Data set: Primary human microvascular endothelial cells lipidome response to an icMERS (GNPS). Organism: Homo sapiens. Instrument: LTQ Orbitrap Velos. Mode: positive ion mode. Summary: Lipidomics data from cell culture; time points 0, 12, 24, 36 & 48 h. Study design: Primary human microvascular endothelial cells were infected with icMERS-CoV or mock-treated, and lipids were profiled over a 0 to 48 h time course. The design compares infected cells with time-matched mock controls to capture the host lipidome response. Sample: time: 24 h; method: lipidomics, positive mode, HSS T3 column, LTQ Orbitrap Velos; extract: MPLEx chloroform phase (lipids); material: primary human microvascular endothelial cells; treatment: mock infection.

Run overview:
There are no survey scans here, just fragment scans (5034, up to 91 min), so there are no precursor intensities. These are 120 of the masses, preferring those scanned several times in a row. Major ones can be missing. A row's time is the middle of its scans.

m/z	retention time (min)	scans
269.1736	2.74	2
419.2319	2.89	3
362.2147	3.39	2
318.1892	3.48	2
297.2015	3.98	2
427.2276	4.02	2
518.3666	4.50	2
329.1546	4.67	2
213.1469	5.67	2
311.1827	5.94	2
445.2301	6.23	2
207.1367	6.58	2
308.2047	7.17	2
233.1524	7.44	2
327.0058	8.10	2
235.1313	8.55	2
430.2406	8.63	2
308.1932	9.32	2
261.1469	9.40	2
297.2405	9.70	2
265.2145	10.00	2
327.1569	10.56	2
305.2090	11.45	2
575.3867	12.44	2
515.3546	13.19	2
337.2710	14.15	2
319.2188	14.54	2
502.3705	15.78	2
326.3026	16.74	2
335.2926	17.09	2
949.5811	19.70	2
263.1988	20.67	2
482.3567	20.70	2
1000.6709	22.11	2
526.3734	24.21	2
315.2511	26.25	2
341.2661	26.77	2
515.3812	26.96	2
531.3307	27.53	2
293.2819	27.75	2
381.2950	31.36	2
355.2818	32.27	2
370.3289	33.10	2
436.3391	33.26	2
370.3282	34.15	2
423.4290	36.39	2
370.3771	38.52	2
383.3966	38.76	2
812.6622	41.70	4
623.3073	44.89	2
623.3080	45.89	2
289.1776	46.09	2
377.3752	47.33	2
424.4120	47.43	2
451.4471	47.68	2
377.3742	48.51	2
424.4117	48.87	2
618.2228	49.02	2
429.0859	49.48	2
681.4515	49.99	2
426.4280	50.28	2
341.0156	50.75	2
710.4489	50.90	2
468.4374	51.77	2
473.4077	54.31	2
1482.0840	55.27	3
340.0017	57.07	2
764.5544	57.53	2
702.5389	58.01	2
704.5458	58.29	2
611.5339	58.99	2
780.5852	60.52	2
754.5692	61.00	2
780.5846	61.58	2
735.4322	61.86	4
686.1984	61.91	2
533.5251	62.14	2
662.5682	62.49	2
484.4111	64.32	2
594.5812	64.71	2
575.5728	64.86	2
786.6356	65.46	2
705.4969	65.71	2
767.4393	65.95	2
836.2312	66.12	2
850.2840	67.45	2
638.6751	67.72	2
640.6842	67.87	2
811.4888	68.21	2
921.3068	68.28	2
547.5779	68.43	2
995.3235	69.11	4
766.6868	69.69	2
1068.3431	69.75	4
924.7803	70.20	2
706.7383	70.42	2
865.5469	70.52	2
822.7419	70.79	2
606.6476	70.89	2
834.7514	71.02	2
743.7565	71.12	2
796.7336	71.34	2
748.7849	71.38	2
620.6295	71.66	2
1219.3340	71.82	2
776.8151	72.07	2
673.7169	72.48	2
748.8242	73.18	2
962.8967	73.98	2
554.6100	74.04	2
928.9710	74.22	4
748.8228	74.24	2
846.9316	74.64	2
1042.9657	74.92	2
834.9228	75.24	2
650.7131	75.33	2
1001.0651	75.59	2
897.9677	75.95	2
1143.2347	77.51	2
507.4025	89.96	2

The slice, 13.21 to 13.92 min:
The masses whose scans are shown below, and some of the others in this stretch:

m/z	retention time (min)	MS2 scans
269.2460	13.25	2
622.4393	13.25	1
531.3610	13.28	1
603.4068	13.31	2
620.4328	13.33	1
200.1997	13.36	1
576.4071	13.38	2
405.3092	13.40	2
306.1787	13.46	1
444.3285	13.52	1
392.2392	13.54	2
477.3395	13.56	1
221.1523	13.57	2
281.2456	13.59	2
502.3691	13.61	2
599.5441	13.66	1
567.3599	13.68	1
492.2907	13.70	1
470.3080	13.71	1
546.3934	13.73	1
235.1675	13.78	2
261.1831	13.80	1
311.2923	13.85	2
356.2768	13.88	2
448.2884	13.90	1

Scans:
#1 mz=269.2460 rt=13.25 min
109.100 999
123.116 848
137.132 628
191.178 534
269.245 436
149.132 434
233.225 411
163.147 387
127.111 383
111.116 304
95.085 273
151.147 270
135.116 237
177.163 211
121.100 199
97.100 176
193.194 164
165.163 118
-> C17H33O2+; most likely C17H32O2 as [M+H]+. No structure assigned.
Annotated peaks: 95.085: C7H11+; 97.100: C7H13+; 109.100: C8H13+; 111.116: C8H15+; 121.100: C9H13+; 123.116: C9H15+; 127.111: C8H15O+; 135.116: C10H15+; 137.132: C10H17+; 151.147: C11H19+; 165.163: C12H21+; 191.178: C14H23+; 193.194: C14H25+ (C3H8O2 lost); 233.225: C17H29+ (2 H2O lost); 269.245: C17H33O2+ (precursor)

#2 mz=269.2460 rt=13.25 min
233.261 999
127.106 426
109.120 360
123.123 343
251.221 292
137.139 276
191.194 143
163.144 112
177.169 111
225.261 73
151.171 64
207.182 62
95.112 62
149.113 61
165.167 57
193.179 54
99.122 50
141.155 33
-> The ion is C17H33O2+. A better scan would help confirm this. Much of the strong signal is not assigned to this ion.

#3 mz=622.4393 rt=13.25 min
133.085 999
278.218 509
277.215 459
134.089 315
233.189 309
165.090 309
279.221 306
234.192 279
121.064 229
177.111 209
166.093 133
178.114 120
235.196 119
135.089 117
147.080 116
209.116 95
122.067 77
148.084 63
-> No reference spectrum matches. No confident formula. Fragments with one fitting formula: 133.085 C6H13O3+, 121.064 C8H9O+.

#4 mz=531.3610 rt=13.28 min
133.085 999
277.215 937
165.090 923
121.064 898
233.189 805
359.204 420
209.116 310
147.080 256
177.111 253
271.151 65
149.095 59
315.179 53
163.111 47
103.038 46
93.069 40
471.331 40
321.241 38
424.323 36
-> Tentative composition C27H51N2O8+.
Candidates for C27H47NO8 [M+NH4]+, with the chance of each: CC(C)(C)CC(C)(C)c1ccc(OCCOCCOCCOCCOCCOCCOC(N)=O)cc1 (in silico): 20%; not listed: 80%
Annotated peaks: 93.069: C7H9+; 103.038: C4H7O3+; 121.064: C8H9O+; 147.080: C10H11O+; 149.095: C10H13O+; 163.111: C11H15O+; 165.090: C10H13O2+; 209.116: C12H17O3+; 233.189: C16H25O+; 271.151: C14H23O5+; 277.215: C18H29O2+; 315.179: C16H27O6+; 359.204: C18H31O7+

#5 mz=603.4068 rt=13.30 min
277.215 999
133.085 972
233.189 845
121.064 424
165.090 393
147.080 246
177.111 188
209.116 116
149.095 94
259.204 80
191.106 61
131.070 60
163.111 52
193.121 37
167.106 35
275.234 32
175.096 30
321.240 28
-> Level 3: related to the [M+H]+ ion of Nonoxynol-9, CCCCCCCCCc1ccc(OCCOCCOCCOCCOCCOCCOCCOCCOCCO)cc1, with -CH2 (-14.0157 Da). 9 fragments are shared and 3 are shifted. Formula C32H58O10, [M+H]+. Likely change: one CH2 fewer (demethylated form or lower homolog). The formula is firmer than the structure.
Annotated peaks: 121.064: C8H9O+; 133.085: C6H13O3+; 147.080: C10H11O+; 165.090: C10H13O2+; 177.111: C8H17O4+; 209.116: C12H17O3+; 233.189: C16H25O+; 277.215: C18H29O2+; 321.240: C20H33O3+

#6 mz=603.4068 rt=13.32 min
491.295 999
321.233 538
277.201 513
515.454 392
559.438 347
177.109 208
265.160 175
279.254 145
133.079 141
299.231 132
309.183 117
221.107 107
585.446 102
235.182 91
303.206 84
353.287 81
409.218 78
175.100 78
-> Tentative composition C32H59O10+. A better scan would help confirm this. Much of the strong signal is not assigned to this ion.

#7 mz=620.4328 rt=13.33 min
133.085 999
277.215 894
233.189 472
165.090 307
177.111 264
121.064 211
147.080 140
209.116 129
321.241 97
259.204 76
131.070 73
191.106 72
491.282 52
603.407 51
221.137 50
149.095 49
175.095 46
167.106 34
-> C32H62NO10+; most likely C32H58O10 as [M+NH4]+. No structure assigned. Class: Benzene and substituted derivatives.
Candidates for C32H58O10 [M+NH4]+, with the chance of each: Igepal CA, CC(C)(C)CC(C)(C)c1ccc(OCCOCCOCCOCCOCCOCCOCCOCCOCCO)cc1: 44%; CCCCCCCCc1ccc(OCCOCCOCCOCCOCCOCCOCCOCCOCCO)cc1: 14%; not listed: 42%
Annotated peaks: 121.064: C8H9O+; 131.070: C6H11O3+; 133.085: C6H13O3+; 147.080: C10H11O+; 149.095: C10H13O+; 165.090: C10H13O2+; 175.095: C8H15O4+; 177.111: C8H17O4+; 191.106: C12H15O2+; 209.116: C12H17O3+; 221.137: C10H21O5+; 233.189: C16H25O+; 259.204: C18H27O+; 277.215: C18H29O2+; 321.241: C20H33O3+; 491.282: C24H43O10+; 603.407: C32H59O10+ (NH3 lost)

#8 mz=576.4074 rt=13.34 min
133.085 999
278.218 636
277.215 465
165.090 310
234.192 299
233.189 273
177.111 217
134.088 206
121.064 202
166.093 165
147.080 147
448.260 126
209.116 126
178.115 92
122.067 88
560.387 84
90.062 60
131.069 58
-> [M+NH4]+ of C30H54O9; a weak lead is Anapoe-X-114, CC(C)(C)CC(C)(C)c1ccc(OCCOCCOCCOCCOCCOCCOCCOCCO)cc1 or something close to it.
Candidates for C30H54O9 [M+NH4]+, with the chance of each: Anapoe-X-114, CC(C)(C)CC(C)(C)c1ccc(OCCOCCOCCOCCOCCOCCOCCOCCO)cc1: 47%; CCCCCCCCc1ccc(OCCOCCOCCOCCOCCOCCOCCOCCO)cc1: 8%; not listed: 45%
Annotated peaks: 121.064: C8H9O+; 131.069: C6H11O3+; 133.085: C6H13O3+; 147.080: C10H11O+; 165.090: C10H13O2+; 177.111: C8H17O4+; 209.116: C12H17O3+; 233.189: C16H25O+; 277.215: C18H29O2+

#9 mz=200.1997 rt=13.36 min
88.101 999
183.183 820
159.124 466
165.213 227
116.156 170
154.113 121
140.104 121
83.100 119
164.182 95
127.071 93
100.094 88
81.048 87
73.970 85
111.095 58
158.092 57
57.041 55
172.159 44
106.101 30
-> Tentative composition C12H26NO+. Much of the strong signal is not assigned to this ion.

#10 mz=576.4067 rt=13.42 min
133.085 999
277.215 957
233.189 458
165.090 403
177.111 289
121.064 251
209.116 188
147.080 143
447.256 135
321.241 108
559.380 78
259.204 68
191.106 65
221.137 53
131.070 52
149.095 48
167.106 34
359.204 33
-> Tentatively Anapoe-X-114, CC(C)(C)CC(C)(C)c1ccc(OCCOCCOCCOCCOCCOCCOCCOCCO)cc1 (C30H54O9, [M+NH4]+). Class: Benzene and substituted derivatives.
Candidates for C30H54O9 [M+NH4]+, with the chance of each: Anapoe-X-114, CC(C)(C)CC(C)(C)c1ccc(OCCOCCOCCOCCOCCOCCOCCOCCO)cc1: 61%; not listed: 39%
Annotated peaks: 121.064: C8H9O+; 131.070: C6H11O3+; 133.085: C6H13O3+; 147.080: C10H11O+; 149.095: C10H13O+; 165.090: C10H13O2+; 177.111: C8H17O4+; 191.106: C12H15O2+; 209.116: C12H17O3+; 221.137: C10H21O5+; 233.189: C16H25O+; 259.204: C18H27O+; 277.215: C18H29O2+; 447.256: C22H39O9+; 559.380: C30H55O9+ (NH3 lost)

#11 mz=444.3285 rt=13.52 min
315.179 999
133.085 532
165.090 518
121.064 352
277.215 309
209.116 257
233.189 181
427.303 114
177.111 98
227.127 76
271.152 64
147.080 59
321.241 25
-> The ion is C24H46NO6+. Class: Benzene and substituted derivatives.
Annotated peaks: 121.064: C8H9O+; 147.080: C10H11O+; 165.090: C10H13O2+; 209.116: C12H17O3+; 227.127: C12H19O4+; 233.189: C16H25O+; 271.152: C14H23O5+; 315.179: C16H27O6+; 427.303: C24H43O6+ (NH3 lost)

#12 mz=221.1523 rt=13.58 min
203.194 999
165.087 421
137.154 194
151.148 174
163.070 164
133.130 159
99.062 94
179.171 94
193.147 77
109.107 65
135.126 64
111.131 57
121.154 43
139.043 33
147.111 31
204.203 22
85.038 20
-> The ion is C14H21O2+. A better scan would help confirm this. Much of the strong signal is not assigned to this ion.

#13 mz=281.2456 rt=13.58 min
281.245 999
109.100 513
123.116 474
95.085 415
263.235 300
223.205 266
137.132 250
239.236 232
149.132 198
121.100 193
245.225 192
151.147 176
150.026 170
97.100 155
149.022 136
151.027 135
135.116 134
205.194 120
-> The ion is C18H33O2+.
Annotated peaks: 95.085: C7H11+; 97.100: C7H13+; 109.100: C8H13+; 121.100: C9H13+; 123.116: C9H15+; 135.116: C10H15+; 137.132: C10H17+; 149.132: C11H17+; 151.147: C11H19+; 205.194: C15H25+ (C3H8O2 lost); 223.205: C15H27O+ (C3H6O lost); 239.236: C16H31O+ (C2H2O lost); 245.225: C18H29+ (2 H2O lost); 263.235: C18H31O+ (H2O lost); 281.245: C18H33O2+ (precursor)

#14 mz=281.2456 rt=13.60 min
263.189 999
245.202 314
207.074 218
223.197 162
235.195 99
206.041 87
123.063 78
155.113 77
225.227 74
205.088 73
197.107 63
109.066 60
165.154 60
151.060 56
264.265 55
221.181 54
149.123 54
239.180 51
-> The ion is C18H33O2+. A better scan would help confirm this. Much of the strong signal is not assigned to this ion.

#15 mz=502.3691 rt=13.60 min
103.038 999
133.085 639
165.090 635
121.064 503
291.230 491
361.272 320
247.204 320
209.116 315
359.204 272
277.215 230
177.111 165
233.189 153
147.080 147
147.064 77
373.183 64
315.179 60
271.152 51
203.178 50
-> [M+NH4]+ of C27H48O7; a weak lead is CCCCCCCCCc1ccc(OCCOCCOCCOCCOCCOCCO)cc1 or something close to it.
Candidates for C27H48O7 [M+NH4]+, with the chance of each: CCCCCCCCCc1ccc(OCCOCCOCCOCCOCCOCCO)cc1: 21%; CCCCCCC(C)(C)c1ccc(OCCOCCOCCOCCOCCOCCO)cc1: 9%; not listed: 70%
Annotated peaks: 103.038: C4H7O3+; 121.064: C8H9O+; 147.064: C6H11O4+; 147.080: C10H11O+; 165.090: C10H13O2+; 203.178: C15H23+; 209.116: C12H17O3+; 233.189: C16H25O+; 247.204: C17H27O+; 271.152: C14H23O5+; 315.179: C16H27O6+; 359.204: C18H31O7+

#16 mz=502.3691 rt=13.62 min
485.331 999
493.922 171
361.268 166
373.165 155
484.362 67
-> The ion is C27H52NO7+. A better scan would help confirm this.

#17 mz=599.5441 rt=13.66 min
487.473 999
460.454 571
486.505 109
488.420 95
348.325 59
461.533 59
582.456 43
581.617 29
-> The ion is C35H67N8+. A better scan would help confirm this.

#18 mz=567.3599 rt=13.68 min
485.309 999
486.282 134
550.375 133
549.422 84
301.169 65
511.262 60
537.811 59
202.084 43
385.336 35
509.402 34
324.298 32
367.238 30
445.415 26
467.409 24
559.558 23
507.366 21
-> Tentative composition C30H51N2O8+. A better scan would help confirm this.
Annotated peaks: 301.169: C21H21N2+; 485.309: C26H45O8+ (C4H6N2 lost); 486.282: C28H40NO6+

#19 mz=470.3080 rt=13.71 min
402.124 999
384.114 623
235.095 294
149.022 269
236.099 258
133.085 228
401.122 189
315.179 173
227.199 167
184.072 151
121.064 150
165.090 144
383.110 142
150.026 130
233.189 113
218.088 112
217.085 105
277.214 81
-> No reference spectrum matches. No confident formula. Fragments with one fitting formula: 133.085 C6H13O3+.

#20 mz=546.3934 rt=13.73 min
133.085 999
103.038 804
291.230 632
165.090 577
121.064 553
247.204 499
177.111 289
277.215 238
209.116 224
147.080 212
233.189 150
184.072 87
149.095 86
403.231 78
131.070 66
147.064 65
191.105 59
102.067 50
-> [M+NH4]+ of C29H52O8; a weak lead is CCCCCCCCCc1ccc(OCCOCCOCCOCCOCCOCCOCCO)cc1 or something close to it.
Candidates for C29H52O8 [M+NH4]+, with the chance of each: CCCCCCCCCc1ccc(OCCOCCOCCOCCOCCOCCOCCO)cc1: 21%; CCCCCCC(C)(C)c1ccc(OCCOCCOCCOCCOCCOCCOCCO)cc1: 17%; not listed: 62%
Annotated peaks: 103.038: C4H7O3+; 121.064: C8H9O+; 131.070: C6H11O3+; 147.064: C6H11O4+; 147.080: C10H11O+; 149.095: C10H13O+; 165.090: C10H13O2+; 191.105: C12H15O2+; 209.116: C12H17O3+; 233.189: C16H25O+; 247.204: C17H27O+; 277.215: C18H29O2+; 291.230: C19H31O2+; 403.231: C20H35O8+

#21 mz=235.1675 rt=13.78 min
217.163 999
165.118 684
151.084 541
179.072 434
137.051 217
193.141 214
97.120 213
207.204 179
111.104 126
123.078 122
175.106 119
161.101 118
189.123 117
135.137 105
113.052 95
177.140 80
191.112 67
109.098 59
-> Tentative composition C15H23O2+. Much of the strong signal is not assigned to this ion.

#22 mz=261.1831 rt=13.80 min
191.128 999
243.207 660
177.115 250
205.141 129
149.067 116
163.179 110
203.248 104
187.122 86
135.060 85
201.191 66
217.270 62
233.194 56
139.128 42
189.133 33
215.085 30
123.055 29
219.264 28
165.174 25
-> The ion is C17H25O2+. A better scan would help confirm this. Much of the strong signal is not assigned to this ion.

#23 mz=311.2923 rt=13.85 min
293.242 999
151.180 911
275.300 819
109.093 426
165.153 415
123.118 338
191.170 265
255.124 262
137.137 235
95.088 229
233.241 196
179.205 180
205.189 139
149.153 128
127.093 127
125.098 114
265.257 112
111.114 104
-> Tentative composition C20H39O2+. Much of the strong signal is not assigned to this ion.

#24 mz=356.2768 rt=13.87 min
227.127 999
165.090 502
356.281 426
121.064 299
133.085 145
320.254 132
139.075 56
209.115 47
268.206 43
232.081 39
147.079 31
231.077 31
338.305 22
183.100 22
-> Tentatively CC(C)(C)CC(C)(C)c1ccc(OCCOCCOCCO)cc1 (C20H34O4, [M+NH4]+). Class: Benzene and substituted derivatives.
Candidates for C20H34O4 [M+NH4]+, with the chance of each: CC(C)(C)CC(C)(C)c1ccc(OCCOCCOCCO)cc1: 52%; CCCCCC(C)(C)c1ccc(OCCOCCOCCO)cc1: 6%; not listed: 42%
Annotated peaks: 121.064: C8H9O+; 139.075: C8H11O2+; 165.090: C10H13O2+; 227.127: C12H19O4+; 356.281: C20H38NO4+ (precursor)

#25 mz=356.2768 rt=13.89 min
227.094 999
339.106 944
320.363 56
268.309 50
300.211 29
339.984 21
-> The ion is C20H38NO4+. A better scan would help confirm this. Much of the strong signal is not assigned to this ion.

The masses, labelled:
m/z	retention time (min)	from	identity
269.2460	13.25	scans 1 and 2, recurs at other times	probably C17H32O2 [M+H]+ (perhaps background, or a peak's tail)
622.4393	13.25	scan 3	unknown
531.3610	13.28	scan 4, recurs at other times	tentatively C27H51N2O8+ (perhaps background, or a peak's tail)
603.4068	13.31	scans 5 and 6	probably C32H58O10 [M+H]+
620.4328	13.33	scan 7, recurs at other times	probably C32H58O10 [M+NH4]+ (perhaps background, or a peak's tail)
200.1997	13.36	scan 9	tentatively C12H26NO+ (the spectrum may be mixed)
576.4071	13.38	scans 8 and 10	tentatively Anapoe-X-114 or an isomer, C30H54O9 [M+NH4]+, usually a lab contaminant
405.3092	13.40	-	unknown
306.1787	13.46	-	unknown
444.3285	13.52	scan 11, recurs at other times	C24H46NO6+ (perhaps background, or a peak's tail)
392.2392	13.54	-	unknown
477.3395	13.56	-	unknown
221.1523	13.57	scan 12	probably C14H21O2+ (the spectrum may be mixed)
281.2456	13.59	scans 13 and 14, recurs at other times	C18H33O2+ (perhaps background, or a peak's tail)
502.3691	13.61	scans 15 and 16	tentatively CCCCCCCCCc1ccc(OCCOCCOCCOCCOCCOCCO)cc1 or an isomer, C27H48O7 [M+NH4]+, usually a lab contaminant
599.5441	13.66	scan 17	probably C35H67N8+
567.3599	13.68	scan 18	tentatively C30H51N2O8+
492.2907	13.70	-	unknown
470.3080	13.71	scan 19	unknown
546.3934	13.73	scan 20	tentatively CCCCCCCCCc1ccc(OCCOCCOCCOCCOCCOCCOCCO)cc1 or an isomer, C29H52O8 [M+NH4]+, usually a lab contaminant
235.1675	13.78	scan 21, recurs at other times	tentatively C15H23O2+ (the spectrum may be mixed) (perhaps background, or a peak's tail)
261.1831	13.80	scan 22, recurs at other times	probably C17H25O2+ (the spectrum may be mixed) (perhaps background, or a peak's tail)
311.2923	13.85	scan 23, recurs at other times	tentatively C20H39O2+ (the spectrum may be mixed) (perhaps background, or a peak's tail)
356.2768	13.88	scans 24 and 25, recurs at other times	tentatively CC(C)(C)CC(C)(C)c1ccc(OCCOCCOCCO)cc1, C20H34O4 [M+NH4]+, usually a lab contaminant (perhaps background, or a peak's tail)
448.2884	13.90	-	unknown